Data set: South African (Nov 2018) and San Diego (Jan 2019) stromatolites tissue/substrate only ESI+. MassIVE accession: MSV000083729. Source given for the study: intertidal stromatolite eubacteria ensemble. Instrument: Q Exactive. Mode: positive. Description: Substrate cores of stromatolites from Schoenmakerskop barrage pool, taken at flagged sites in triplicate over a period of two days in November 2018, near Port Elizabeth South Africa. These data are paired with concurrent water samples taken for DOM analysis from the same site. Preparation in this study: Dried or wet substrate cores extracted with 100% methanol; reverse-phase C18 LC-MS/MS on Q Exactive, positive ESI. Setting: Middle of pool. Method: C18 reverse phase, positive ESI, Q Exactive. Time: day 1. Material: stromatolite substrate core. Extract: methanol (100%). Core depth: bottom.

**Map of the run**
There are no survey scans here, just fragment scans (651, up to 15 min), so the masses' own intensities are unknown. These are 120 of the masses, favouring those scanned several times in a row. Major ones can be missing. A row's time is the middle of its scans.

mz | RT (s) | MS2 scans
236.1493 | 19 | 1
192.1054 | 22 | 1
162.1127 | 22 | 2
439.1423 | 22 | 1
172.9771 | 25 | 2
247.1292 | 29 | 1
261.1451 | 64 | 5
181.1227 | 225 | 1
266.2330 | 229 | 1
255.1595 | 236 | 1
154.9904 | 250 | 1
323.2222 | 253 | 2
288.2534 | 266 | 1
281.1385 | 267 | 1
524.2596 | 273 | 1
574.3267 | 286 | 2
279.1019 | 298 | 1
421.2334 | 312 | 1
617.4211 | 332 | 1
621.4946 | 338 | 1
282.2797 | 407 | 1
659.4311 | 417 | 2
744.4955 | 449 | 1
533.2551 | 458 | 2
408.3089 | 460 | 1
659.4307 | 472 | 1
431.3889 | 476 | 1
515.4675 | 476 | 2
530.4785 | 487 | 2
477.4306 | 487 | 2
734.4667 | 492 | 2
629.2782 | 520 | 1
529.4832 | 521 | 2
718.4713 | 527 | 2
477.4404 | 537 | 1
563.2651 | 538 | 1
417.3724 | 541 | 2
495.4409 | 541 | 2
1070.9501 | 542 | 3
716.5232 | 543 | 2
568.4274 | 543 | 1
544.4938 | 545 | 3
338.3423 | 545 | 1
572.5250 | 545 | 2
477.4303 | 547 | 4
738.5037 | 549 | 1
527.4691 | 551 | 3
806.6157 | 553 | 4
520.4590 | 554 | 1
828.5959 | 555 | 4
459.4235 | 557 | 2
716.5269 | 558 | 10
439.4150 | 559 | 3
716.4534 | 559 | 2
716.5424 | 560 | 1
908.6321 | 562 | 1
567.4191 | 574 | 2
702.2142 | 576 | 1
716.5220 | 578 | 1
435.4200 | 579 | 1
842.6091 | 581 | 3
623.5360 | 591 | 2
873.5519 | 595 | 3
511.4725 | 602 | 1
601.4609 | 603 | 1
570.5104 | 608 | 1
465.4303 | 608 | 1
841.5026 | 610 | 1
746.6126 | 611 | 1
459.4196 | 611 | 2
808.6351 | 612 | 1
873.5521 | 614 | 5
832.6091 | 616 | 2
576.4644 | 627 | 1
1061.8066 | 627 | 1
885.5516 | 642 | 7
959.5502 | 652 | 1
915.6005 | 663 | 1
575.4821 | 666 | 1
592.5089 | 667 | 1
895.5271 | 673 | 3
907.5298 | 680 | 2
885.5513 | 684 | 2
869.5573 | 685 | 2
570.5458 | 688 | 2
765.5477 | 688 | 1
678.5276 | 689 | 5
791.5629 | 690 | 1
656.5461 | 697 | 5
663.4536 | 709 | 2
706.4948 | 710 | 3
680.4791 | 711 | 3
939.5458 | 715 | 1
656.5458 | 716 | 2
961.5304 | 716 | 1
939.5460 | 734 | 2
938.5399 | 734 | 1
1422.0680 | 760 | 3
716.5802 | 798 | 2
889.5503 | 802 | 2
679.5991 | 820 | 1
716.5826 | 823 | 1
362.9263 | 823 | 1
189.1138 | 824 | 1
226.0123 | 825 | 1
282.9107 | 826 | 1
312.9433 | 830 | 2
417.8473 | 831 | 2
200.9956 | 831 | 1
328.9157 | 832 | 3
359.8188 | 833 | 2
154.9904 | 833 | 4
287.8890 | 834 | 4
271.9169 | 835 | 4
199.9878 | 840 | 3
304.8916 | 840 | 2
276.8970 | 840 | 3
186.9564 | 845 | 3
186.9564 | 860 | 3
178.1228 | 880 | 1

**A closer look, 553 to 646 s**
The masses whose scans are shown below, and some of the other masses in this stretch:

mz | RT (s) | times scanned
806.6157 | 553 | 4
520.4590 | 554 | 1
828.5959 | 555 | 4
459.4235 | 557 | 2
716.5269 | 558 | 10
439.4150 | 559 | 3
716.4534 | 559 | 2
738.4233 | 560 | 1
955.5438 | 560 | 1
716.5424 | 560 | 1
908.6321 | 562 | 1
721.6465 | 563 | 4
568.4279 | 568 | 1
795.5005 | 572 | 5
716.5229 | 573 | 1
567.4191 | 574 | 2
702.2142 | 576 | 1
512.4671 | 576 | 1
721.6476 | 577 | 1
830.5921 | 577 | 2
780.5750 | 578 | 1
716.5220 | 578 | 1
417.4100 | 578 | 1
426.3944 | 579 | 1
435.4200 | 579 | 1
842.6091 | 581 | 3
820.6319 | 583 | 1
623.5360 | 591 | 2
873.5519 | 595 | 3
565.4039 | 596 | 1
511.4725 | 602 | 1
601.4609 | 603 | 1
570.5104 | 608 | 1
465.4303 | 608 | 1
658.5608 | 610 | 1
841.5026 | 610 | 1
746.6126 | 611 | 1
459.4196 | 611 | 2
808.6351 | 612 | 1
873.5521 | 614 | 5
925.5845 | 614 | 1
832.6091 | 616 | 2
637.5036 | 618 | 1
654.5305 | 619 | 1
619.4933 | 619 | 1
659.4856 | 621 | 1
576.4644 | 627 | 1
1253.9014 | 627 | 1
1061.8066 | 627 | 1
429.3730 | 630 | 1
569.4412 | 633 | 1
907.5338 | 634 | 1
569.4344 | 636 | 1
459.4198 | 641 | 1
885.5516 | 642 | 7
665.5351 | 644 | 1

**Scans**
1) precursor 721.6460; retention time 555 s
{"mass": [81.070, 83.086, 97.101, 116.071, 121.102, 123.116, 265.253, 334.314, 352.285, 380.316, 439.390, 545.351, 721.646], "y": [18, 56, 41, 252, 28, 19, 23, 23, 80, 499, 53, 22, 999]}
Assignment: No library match. Ranked ion formulas (unconfirmed): C44H85N2O5+, score 0.46. Small ions: 121.102 C9H13+, 116.071 C5H10NO2+, 97.101 C7H13+, 83.086 C6H11+.

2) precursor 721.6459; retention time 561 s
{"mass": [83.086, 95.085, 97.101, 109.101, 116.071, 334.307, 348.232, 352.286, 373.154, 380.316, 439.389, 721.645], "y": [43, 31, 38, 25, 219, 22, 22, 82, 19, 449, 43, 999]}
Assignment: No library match. Ranked ion formulas (unconfirmed): C44H85N2O5+, score 0.47. Small ions: 116.071 C5H10NO2+, 109.101 C8H13+, 97.101 C7H13+, 95.085 C7H11+, 83.086 C6H11+.

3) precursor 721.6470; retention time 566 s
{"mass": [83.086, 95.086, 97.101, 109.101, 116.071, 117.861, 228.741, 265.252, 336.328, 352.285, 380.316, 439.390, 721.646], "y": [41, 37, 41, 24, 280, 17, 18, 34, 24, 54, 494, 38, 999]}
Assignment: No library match. Ranked ion formulas (unconfirmed): C44H85N2O5+, score 0.29. Small ions: 116.071 C5H10NO2+, 97.101 C7H13+, 95.086 C7H11+, 83.086 C6H11+.

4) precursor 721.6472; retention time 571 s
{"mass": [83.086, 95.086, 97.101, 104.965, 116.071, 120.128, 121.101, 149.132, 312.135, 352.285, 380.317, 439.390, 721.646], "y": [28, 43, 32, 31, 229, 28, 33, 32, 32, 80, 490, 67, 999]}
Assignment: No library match. Ranked ion formulas (unconfirmed): C44H85N2O5+, score 0.21. Small ions: 149.132 C11H17+, 121.101 C9H13+, 116.071 C5H10NO2+, 97.101 C7H13+, 95.086 C7H11+, 83.086 C6H11+.

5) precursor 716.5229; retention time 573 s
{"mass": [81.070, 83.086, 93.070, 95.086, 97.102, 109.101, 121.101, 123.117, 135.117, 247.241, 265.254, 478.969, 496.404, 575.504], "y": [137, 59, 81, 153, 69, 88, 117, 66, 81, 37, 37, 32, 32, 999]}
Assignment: PE 34:2, C39H74NO8P, [M+H]+; phosphatidylethanolamine by its class-specific fragments.
Annotated peaks: 81.070 C6H9+; 83.086 C6H11+; 93.070 C7H9+; 95.086 C7H11+; 97.102 C7H13+; 109.101 C8H13+; 121.101 C9H13+; 123.117 C9H15+; 135.117 C10H15+; 575.504 C37H67O4+

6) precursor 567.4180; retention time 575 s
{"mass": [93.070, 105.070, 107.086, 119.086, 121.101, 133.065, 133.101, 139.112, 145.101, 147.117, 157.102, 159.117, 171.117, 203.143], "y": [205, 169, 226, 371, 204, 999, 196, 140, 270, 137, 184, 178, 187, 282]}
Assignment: Likely formula C40H54O2 ([M+H]+, ion C40H55O2+). Confidence 0.92. Likely class: Prenol lipids.
Structure candidates for C40H54O2 [M+H]+, most likely first: 3'-Hydroxyechinenone, CC(C=CC=C(C)C=CC1=C(C)CC(O)CC1(C)C)=CC=CC=C(C)C=CC=C(C)C=CC1=C(C)C(=O)CCC1(C)C 17%; 4'-hydroxyechinenone, CC(C=CC=C(C)C=CC1=C(C)C(=O)CCC1(C)C)=CC=CC=C(C)C=CC=C(C)C=CC1=C(C)C(O)CCC1(C)C 10%; CC(C=CC=C(C)C=CC1=C(C)C(=O)CCC1(C)C)=CC=CC=C(C)C=CC=C(C)C=CC1=C(C)CCC(O)C1(C)C 4%; something else 69%
Annotated peaks: 93.070 C7H9+; 105.070 C8H9+; 107.086 C8H11+; 119.086 C9H11+; 121.101 C9H13+; 133.065 C9H9O+; 133.101 C10H13+; 139.112 C9H15O+; 145.101 C11H13+; 147.117 C11H15+; 157.102 C12H13+; 159.117 C12H15+; 171.117 C13H15+; 203.143 C14H19O+

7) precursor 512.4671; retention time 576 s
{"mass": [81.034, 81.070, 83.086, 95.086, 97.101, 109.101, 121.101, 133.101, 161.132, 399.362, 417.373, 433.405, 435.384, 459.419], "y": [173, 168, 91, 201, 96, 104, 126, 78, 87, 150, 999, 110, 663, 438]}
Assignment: Tentative composition C31H62NO4+. Confidence 0.90.
Annotated peaks: 81.034 C5H5O+; 81.070 C6H9+; 83.086 C6H11+; 95.086 C7H11+; 97.101 C7H13+; 109.101 C8H13+; 121.101 C9H13+; 133.101 C10H13+; 161.132 C12H17+; 399.362 C28H47O+; 417.373 C28H49O2+; 433.405 C29H53O2+; 435.384 C28H51O3+; 459.419 C31H55O2+

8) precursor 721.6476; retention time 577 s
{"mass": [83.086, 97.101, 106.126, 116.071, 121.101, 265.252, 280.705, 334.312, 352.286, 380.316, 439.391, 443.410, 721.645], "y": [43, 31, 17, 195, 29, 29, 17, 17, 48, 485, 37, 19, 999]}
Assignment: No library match. Ranked ion formulas (unconfirmed): C44H85N2O5+, score 0.26. Small ions: 121.101 C9H13+, 116.071 C5H10NO2+, 97.101 C7H13+, 83.086 C6H11+.

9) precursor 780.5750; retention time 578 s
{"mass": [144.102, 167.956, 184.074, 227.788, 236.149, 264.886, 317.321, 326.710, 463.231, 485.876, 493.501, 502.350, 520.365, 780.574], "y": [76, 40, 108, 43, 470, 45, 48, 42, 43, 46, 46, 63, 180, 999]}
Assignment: Fragments are those of a DGTS or DGTA betaine lipid. Mass fits DGTS 38:8, C48H77NO7, as [M+H]+.
Annotated peaks: 144.102 C7H14NO2+; 236.149 C10H22NO5+; 317.321 C23H41+; 520.365 C30H50NO6+; 780.574 precursor

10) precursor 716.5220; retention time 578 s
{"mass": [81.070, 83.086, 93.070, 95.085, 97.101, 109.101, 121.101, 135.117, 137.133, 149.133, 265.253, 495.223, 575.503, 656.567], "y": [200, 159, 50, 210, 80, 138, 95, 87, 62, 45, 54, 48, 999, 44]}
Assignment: Lipid: PE 34:2 (C39H74NO8P, [M+H]+).
Annotated peaks: 81.070 C6H9+; 83.086 C6H11+; 93.070 C7H9+; 95.085 C7H11+; 97.101 C7H13+; 109.101 C8H13+; 121.101 C9H13+; 135.117 C10H15+; 137.133 C10H17+; 149.133 C11H17+; 265.253 C18H33O+; 575.503 C37H67O4+

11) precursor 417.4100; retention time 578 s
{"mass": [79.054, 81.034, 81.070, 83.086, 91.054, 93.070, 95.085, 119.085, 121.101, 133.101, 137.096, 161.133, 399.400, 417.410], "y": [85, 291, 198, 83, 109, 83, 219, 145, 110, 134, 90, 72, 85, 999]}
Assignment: Tentative composition C29H53O+. Confidence 0.67.
Annotated peaks: 79.054 C6H7+; 81.034 C5H5O+; 81.070 C6H9+; 83.086 C6H11+; 91.054 C7H7+; 93.070 C7H9+; 95.085 C7H11+; 119.085 C9H11+; 121.101 C9H13+; 133.101 C10H13+; 137.096 C9H13O+; 161.133 C12H17+; 399.400 C29H51+; 417.410 precursor

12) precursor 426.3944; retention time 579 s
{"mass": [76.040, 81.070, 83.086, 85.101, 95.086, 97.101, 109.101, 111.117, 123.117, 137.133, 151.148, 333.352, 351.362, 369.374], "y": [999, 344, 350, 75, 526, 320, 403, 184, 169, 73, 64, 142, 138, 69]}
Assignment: Likely formula C26H51NO3 ([M+H]+, ion C26H52NO3+). Confidence 0.98.
Annotated peaks: 76.040 C2H6NO2+; 81.070 C6H9+; 83.086 C6H11+; 85.101 C6H13+; 95.086 C7H11+; 97.101 C7H13+; 109.101 C8H13+; 111.117 C8H15+; 123.117 C9H15+; 137.133 C10H17+; 151.148 C11H19+; 333.352 C24H45+; 351.362 C24H47O+; 369.374 C24H49O2+

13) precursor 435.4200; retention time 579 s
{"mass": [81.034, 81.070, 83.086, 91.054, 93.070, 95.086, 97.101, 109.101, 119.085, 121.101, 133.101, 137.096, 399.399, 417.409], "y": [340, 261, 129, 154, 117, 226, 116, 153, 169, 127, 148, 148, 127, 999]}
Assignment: Tentative composition C29H55O2+. Confidence 0.89.
Annotated peaks: 81.034 C5H5O+; 81.070 C6H9+; 83.086 C6H11+; 91.054 C7H7+; 93.070 C7H9+; 95.086 C7H11+; 97.101 C7H13+; 109.101 C8H13+; 119.085 C9H11+; 121.101 C9H13+; 133.101 C10H13+; 137.096 C9H13O+; 399.399 C29H51+; 417.409 C29H53O+

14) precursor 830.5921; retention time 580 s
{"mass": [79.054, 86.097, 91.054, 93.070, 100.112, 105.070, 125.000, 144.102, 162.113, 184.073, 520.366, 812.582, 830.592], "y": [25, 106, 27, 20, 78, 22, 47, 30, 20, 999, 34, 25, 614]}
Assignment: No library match. No formula scored well. Small ions: 100.112 C6H14N+, 86.097 C5H12N+.

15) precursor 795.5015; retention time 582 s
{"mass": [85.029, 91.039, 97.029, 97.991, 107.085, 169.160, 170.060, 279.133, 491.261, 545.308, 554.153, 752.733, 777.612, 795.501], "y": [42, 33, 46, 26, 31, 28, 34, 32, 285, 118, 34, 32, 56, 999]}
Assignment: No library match. No formula scored well. Small ions: 107.085 C8H11+, 97.029 C5H5O2+, 91.039 C3H7O3+, 85.029 C4H5O2+.

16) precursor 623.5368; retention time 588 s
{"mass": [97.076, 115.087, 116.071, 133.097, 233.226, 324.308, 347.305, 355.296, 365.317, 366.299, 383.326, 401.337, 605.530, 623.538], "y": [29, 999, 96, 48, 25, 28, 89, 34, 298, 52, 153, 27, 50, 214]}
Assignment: Likely formula C37H70N2O5 ([M+H]+, ion C37H71N2O5+). Confidence 0.97. Likely class: Carboxylic acids and derivatives.
Structure candidates for C37H70N2O5 [M+H]+, most likely first: CCCCCC=CCCCCCCCC(=O)OC(CCCCCCCC)CCCCCCCC(=O)NC(CCCN)C(=O)O 18%; CC(C)CCCCCCCC=CCCC(=O)OC(CCCCCCCCCCCC(C)C)CC(=O)NC(CCCN)C(=O)O (in silico) 6%; something else 76%
Annotated peaks: 115.087 C5H11N2O+; 116.071 C5H10NO2+; 133.097 C5H13N2O2+; 347.305 C22H39N2O+; 365.317 C22H41N2O2+; 366.299 C22H40NO3+; 383.326 C22H43N2O3+; 623.538 precursor

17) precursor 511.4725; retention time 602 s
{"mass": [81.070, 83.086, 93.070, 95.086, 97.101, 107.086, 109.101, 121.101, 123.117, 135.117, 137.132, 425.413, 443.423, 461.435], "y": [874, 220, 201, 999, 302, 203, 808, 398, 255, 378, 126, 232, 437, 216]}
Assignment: The ion is C32H63O4+. Confidence 0.99.
Annotated peaks: 81.070 C6H9+; 83.086 C6H11+; 93.070 C7H9+; 95.086 C7H11+; 97.101 C7H13+; 107.086 C8H11+; 109.101 C8H13+; 121.101 C9H13+; 123.117 C9H15+; 135.117 C10H15+; 137.132 C10H17+; 425.413 C31H53+; 443.423 C31H55O+; 461.435 C31H57O2+

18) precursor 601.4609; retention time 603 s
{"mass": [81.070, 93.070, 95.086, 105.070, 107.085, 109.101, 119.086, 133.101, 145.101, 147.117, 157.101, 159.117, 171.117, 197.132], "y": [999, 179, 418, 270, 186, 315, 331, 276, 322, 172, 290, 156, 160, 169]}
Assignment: Formula C41H60O3 ([M+H]+), rings plus double bonds: 12. No structure assigned.
Annotated peaks: 81.070 C6H9+; 93.070 C7H9+; 95.086 C7H11+; 105.070 C8H9+; 107.085 C8H11+; 109.101 C8H13+; 119.086 C9H11+; 133.101 C10H13+; 145.101 C11H13+; 147.117 C11H15+; 157.101 C12H13+; 159.117 C12H15+; 171.117 C13H15+; 197.132 C15H17+

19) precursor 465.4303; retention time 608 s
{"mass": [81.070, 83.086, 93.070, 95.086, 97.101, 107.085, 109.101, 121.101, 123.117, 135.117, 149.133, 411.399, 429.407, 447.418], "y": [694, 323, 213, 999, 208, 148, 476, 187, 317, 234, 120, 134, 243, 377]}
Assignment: The ion is C30H57O3+. Confidence 0.99.
Annotated peaks: 81.070 C6H9+; 83.086 C6H11+; 93.070 C7H9+; 95.086 C7H11+; 97.101 C7H13+; 107.085 C8H11+; 109.101 C8H13+; 121.101 C9H13+; 123.117 C9H15+; 135.117 C10H15+; 149.133 C11H17+; 411.399 C30H51+; 429.407 C30H53O+; 447.418 C30H55O2+

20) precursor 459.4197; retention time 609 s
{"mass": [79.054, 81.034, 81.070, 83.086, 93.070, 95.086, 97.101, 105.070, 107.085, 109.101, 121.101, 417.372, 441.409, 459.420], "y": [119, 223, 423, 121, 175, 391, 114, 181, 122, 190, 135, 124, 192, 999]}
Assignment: The ion is C31H55O2+. Confidence 0.98.
Annotated peaks: 79.054 C6H7+; 81.034 C5H5O+; 81.070 C6H9+; 83.086 C6H11+; 93.070 C7H9+; 95.086 C7H11+; 97.101 C7H13+; 105.070 C8H9+; 107.085 C8H11+; 109.101 C8H13+; 121.101 C9H13+; 417.372 C28H49O2+; 441.409 C31H53O+; 459.420 precursor

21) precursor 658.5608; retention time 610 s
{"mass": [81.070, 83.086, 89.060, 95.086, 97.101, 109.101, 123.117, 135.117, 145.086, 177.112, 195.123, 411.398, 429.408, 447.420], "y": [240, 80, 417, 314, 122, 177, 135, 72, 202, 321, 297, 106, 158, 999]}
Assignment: Likely formula C38H72O7 ([M+NH4]+, ion C38H76NO7+). Confidence 0.73.
Annotated peaks: 81.070 C6H9+; 83.086 C6H11+; 95.086 C7H11+; 97.101 C7H13+; 109.101 C8H13+; 123.117 C9H15+; 135.117 C10H15+; 145.086 C7H13O3+; 195.123 C8H19O5+

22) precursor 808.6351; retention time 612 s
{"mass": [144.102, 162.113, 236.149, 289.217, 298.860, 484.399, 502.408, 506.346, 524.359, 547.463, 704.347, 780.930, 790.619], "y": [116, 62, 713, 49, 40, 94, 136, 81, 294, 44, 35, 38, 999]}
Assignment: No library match. No formula scored well. Small ions: 162.113 C7H16NO3+, 144.102 C7H14NO2+.

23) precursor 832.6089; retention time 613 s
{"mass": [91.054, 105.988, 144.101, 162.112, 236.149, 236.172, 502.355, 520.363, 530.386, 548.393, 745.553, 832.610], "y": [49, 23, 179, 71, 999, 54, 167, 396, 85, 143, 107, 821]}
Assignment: [M+H]+ of DGTS 42:10, C52H81NO7 (rule-based lipid annotation).
Annotated peaks: 91.054 C7H7+; 144.101 C7H14NO2+; 162.112 C7H16NO3+; 236.149 C10H22NO5+; 502.355 C30H48NO5+; 520.363 C30H50NO6+; 530.386 C32H52NO5+; 548.393 C32H54NO6+; 832.610 precursor

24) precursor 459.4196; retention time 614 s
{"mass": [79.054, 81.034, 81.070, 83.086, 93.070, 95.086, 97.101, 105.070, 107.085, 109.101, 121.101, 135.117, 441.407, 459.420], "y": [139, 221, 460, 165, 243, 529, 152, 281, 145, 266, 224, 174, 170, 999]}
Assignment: The ion is C31H55O2+. Confidence 0.98.
Annotated peaks: 79.054 C6H7+; 81.034 C5H5O+; 81.070 C6H9+; 83.086 C6H11+; 93.070 C7H9+; 95.086 C7H11+; 97.101 C7H13+; 105.070 C8H9+; 107.085 C8H11+; 109.101 C8H13+; 121.101 C9H13+; 135.117 C10H15+; 441.407 C31H53O+; 459.420 precursor

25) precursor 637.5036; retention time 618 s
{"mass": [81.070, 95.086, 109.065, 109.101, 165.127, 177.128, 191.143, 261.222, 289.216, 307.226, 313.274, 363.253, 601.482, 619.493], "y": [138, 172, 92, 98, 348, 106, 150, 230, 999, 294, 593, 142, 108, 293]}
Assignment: Tentative composition C38H69O7+. Confidence 0.63.
Annotated peaks: 81.070 C6H9+; 95.086 C7H11+; 109.065 C7H9O+; 109.101 C8H13+; 165.127 C11H17O+; 177.128 C12H17O+; 191.143 C13H19O+; 261.222 C18H29O+; 289.216 C19H29O2+; 307.226 C19H31O3+; 313.274 C19H37O3+; 363.253 C22H35O4+; 601.482 C38H65O5+; 619.493 C38H67O6+

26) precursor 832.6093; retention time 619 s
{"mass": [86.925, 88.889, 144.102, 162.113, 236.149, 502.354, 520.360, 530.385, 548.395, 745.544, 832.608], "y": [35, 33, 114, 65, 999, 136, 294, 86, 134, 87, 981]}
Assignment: [M+H]+ of DGTS 42:10, C52H81NO7 (rule-based lipid annotation).
Annotated peaks: 144.102 C7H14NO2+; 162.113 C7H16NO3+; 236.149 C10H22NO5+; 502.354 C30H48NO5+; 530.385 C32H52NO5+; 548.395 C32H54NO6+; 832.608 precursor

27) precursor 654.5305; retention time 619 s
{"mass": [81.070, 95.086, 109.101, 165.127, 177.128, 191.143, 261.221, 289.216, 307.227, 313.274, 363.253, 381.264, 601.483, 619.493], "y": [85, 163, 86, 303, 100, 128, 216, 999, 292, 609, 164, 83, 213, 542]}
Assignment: Likely formula C38H68O7 ([M+NH4]+, ion C38H72NO7+). Confidence 0.99.
Annotated peaks: 81.070 C6H9+; 95.086 C7H11+; 109.101 C8H13+; 165.127 C11H17O+; 177.128 C12H17O+; 191.143 C13H19O+; 261.221 C18H29O+; 289.216 C19H29O2+; 307.227 C19H31O3+; 313.274 C19H37O3+; 381.264 C22H37O5+; 601.483 C38H65O5+; 619.493 C38H67O6+

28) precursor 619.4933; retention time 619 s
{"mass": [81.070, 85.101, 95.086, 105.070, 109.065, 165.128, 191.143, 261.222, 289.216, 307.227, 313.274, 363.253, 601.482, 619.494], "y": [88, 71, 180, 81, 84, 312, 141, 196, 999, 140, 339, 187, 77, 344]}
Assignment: Elutes with scan 27, and together they fit one molecule, C38H68O7, as [M+NH4]+ there and [M+H-H2O]+ here. So this ion is probably C38H67O6+.
Annotated peaks: 81.070 C6H9+; 85.101 C6H13+; 95.086 C7H11+; 105.070 C8H9+; 109.065 C7H9O+; 165.128 C11H17O+; 191.143 C13H19O+; 261.222 C18H29O+; 289.216 C19H29O2+; 307.227 C19H31O3+; 313.274 C19H37O3+; 363.253 C22H35O4+; 601.482 C38H65O5+; 619.494 precursor

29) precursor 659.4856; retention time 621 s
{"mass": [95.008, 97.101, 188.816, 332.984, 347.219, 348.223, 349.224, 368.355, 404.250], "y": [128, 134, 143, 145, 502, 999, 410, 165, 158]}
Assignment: Comes out with scan 27, and together they fit one molecule, C38H68O7, as [M+NH4]+ there and [M+Na]+ here. So this ion is probably C38H68NaO7+.

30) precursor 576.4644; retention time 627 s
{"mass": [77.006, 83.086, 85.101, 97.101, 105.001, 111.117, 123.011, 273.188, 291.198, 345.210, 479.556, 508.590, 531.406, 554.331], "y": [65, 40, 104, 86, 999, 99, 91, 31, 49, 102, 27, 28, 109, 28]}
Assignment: Likely formula C32H62O5S ([M+NH4]+, ion C32H66NO5S+). Confidence 0.94. Likely class: Carboxylic acids and derivatives.
Annotated peaks: 77.006 C2H5OS+; 85.101 C6H13+; 97.101 C7H13+; 105.001 C3H5O2S+; 111.117 C8H15+; 123.011 C3H7O3S+; 291.198 C15H31O3S+; 531.406 C30H59O5S+

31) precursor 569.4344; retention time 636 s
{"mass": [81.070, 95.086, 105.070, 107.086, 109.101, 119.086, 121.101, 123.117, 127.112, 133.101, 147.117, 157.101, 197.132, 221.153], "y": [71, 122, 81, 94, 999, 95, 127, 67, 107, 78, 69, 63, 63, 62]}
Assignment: Likely formula C40H56O2 ([M+H]+, ion C40H57O2+). Confidence 0.92. Likely class: Prenol lipids.
Annotated peaks: 81.070 C6H9+; 95.086 C7H11+; 105.070 C8H9+; 107.086 C8H11+; 109.101 C8H13+; 119.086 C9H11+; 121.101 C9H13+; 123.117 C9H15+; 127.112 C8H15O+; 133.101 C10H13+; 147.117 C11H15+; 157.101 C12H13+; 197.132 C15H17+; 221.153 C14H21O2+

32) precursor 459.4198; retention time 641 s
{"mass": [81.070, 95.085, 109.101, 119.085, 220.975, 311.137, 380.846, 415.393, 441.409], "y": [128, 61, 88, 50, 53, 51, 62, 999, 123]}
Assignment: Tentative composition C31H55O2+. Confidence 0.84.
Annotated peaks: 81.070 C6H9+; 95.085 C7H11+; 109.101 C8H13+; 119.085 C9H11+; 415.393 C29H51O+; 441.409 C31H53O+

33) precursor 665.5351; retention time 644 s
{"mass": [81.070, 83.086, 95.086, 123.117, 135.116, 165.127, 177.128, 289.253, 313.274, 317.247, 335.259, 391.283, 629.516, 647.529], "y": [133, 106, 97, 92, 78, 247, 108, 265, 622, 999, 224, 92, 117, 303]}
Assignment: Tentative composition C40H73O7+. Confidence 0.66.
Annotated peaks: 81.070 C6H9+; 83.086 C6H11+; 95.086 C7H11+; 123.117 C9H15+; 135.116 C10H15+; 165.127 C11H17O+; 177.128 C12H17O+; 289.253 C20H33O+; 313.274 C19H37O3+; 317.247 C21H33O2+; 335.259 C21H35O3+; 391.283 C24H39O4+; 629.516 C40H69O5+

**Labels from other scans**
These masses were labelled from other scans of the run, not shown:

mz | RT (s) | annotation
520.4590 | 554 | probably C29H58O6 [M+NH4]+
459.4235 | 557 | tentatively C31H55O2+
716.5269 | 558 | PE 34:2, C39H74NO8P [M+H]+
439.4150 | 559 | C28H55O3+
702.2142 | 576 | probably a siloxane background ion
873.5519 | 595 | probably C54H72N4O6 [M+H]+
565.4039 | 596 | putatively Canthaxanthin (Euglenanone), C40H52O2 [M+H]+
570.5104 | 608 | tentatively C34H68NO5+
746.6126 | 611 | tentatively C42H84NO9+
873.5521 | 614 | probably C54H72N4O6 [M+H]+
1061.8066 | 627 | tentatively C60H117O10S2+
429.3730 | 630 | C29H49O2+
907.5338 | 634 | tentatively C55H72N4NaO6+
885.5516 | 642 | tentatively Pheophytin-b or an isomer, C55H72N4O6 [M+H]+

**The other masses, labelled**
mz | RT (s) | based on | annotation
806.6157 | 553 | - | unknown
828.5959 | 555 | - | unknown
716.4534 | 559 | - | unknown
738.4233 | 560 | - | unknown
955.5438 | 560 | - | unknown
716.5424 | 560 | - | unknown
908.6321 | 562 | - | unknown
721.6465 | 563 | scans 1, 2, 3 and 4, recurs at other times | unknown (perhaps background, or a peak's tail)
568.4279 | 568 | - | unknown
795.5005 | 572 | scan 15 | unknown
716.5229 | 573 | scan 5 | PE 34:2, C39H74NO8P [M+H]+
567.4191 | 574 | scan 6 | probably C40H54O2 [M+H]+
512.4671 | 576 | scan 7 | tentatively C31H62NO4+
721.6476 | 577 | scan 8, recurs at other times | unknown (perhaps background, or a peak's tail)
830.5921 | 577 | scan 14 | unknown
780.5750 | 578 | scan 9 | DGTS 38:8, C48H77NO7 [M+H]+
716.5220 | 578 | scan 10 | PE 34:2, C39H74NO8P [M+H]+
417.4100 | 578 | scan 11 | tentatively C29H53O+
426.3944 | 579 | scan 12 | probably C26H51NO3 [M+H]+
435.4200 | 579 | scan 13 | tentatively C29H55O2+
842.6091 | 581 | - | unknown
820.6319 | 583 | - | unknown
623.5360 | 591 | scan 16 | probably C37H70N2O5 [M+H]+
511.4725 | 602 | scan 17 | C32H63O4+
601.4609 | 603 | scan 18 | probably C41H60O3 [M+H]+
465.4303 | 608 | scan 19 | C30H57O3+
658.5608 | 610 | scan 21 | probably C38H72O7 [M+NH4]+
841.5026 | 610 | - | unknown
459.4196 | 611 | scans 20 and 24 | C31H55O2+
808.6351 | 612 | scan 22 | unknown
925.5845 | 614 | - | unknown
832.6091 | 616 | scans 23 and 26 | DGTS 42:10, C52H81NO7 [M+H]+
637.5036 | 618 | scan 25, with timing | probably [M+H]+ of the molecule that gives 654.5305 (C38H68O7)
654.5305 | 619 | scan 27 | probably C38H68O7 [M+NH4]+
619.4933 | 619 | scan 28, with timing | probably [M+H-H2O]+ of the molecule that gives 654.5305 (C38H68O7)
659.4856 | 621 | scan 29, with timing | probably [M+Na]+ of the molecule that gives 654.5305 (C38H68O7)
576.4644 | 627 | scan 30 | probably C32H62O5S [M+NH4]+
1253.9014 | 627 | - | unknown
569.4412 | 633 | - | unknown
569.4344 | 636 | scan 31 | probably C40H56O2 [M+H]+
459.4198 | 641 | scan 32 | tentatively C31H55O2+
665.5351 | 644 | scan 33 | tentatively C40H73O7+

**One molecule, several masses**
- At 619 s, 4 masses probably come from one molecule, C38H68O7: 654.5305 [M+NH4]+, 637.5036 [M+H]+, 659.4856 [M+Na]+ and 619.4933 [M+H-H2O]+.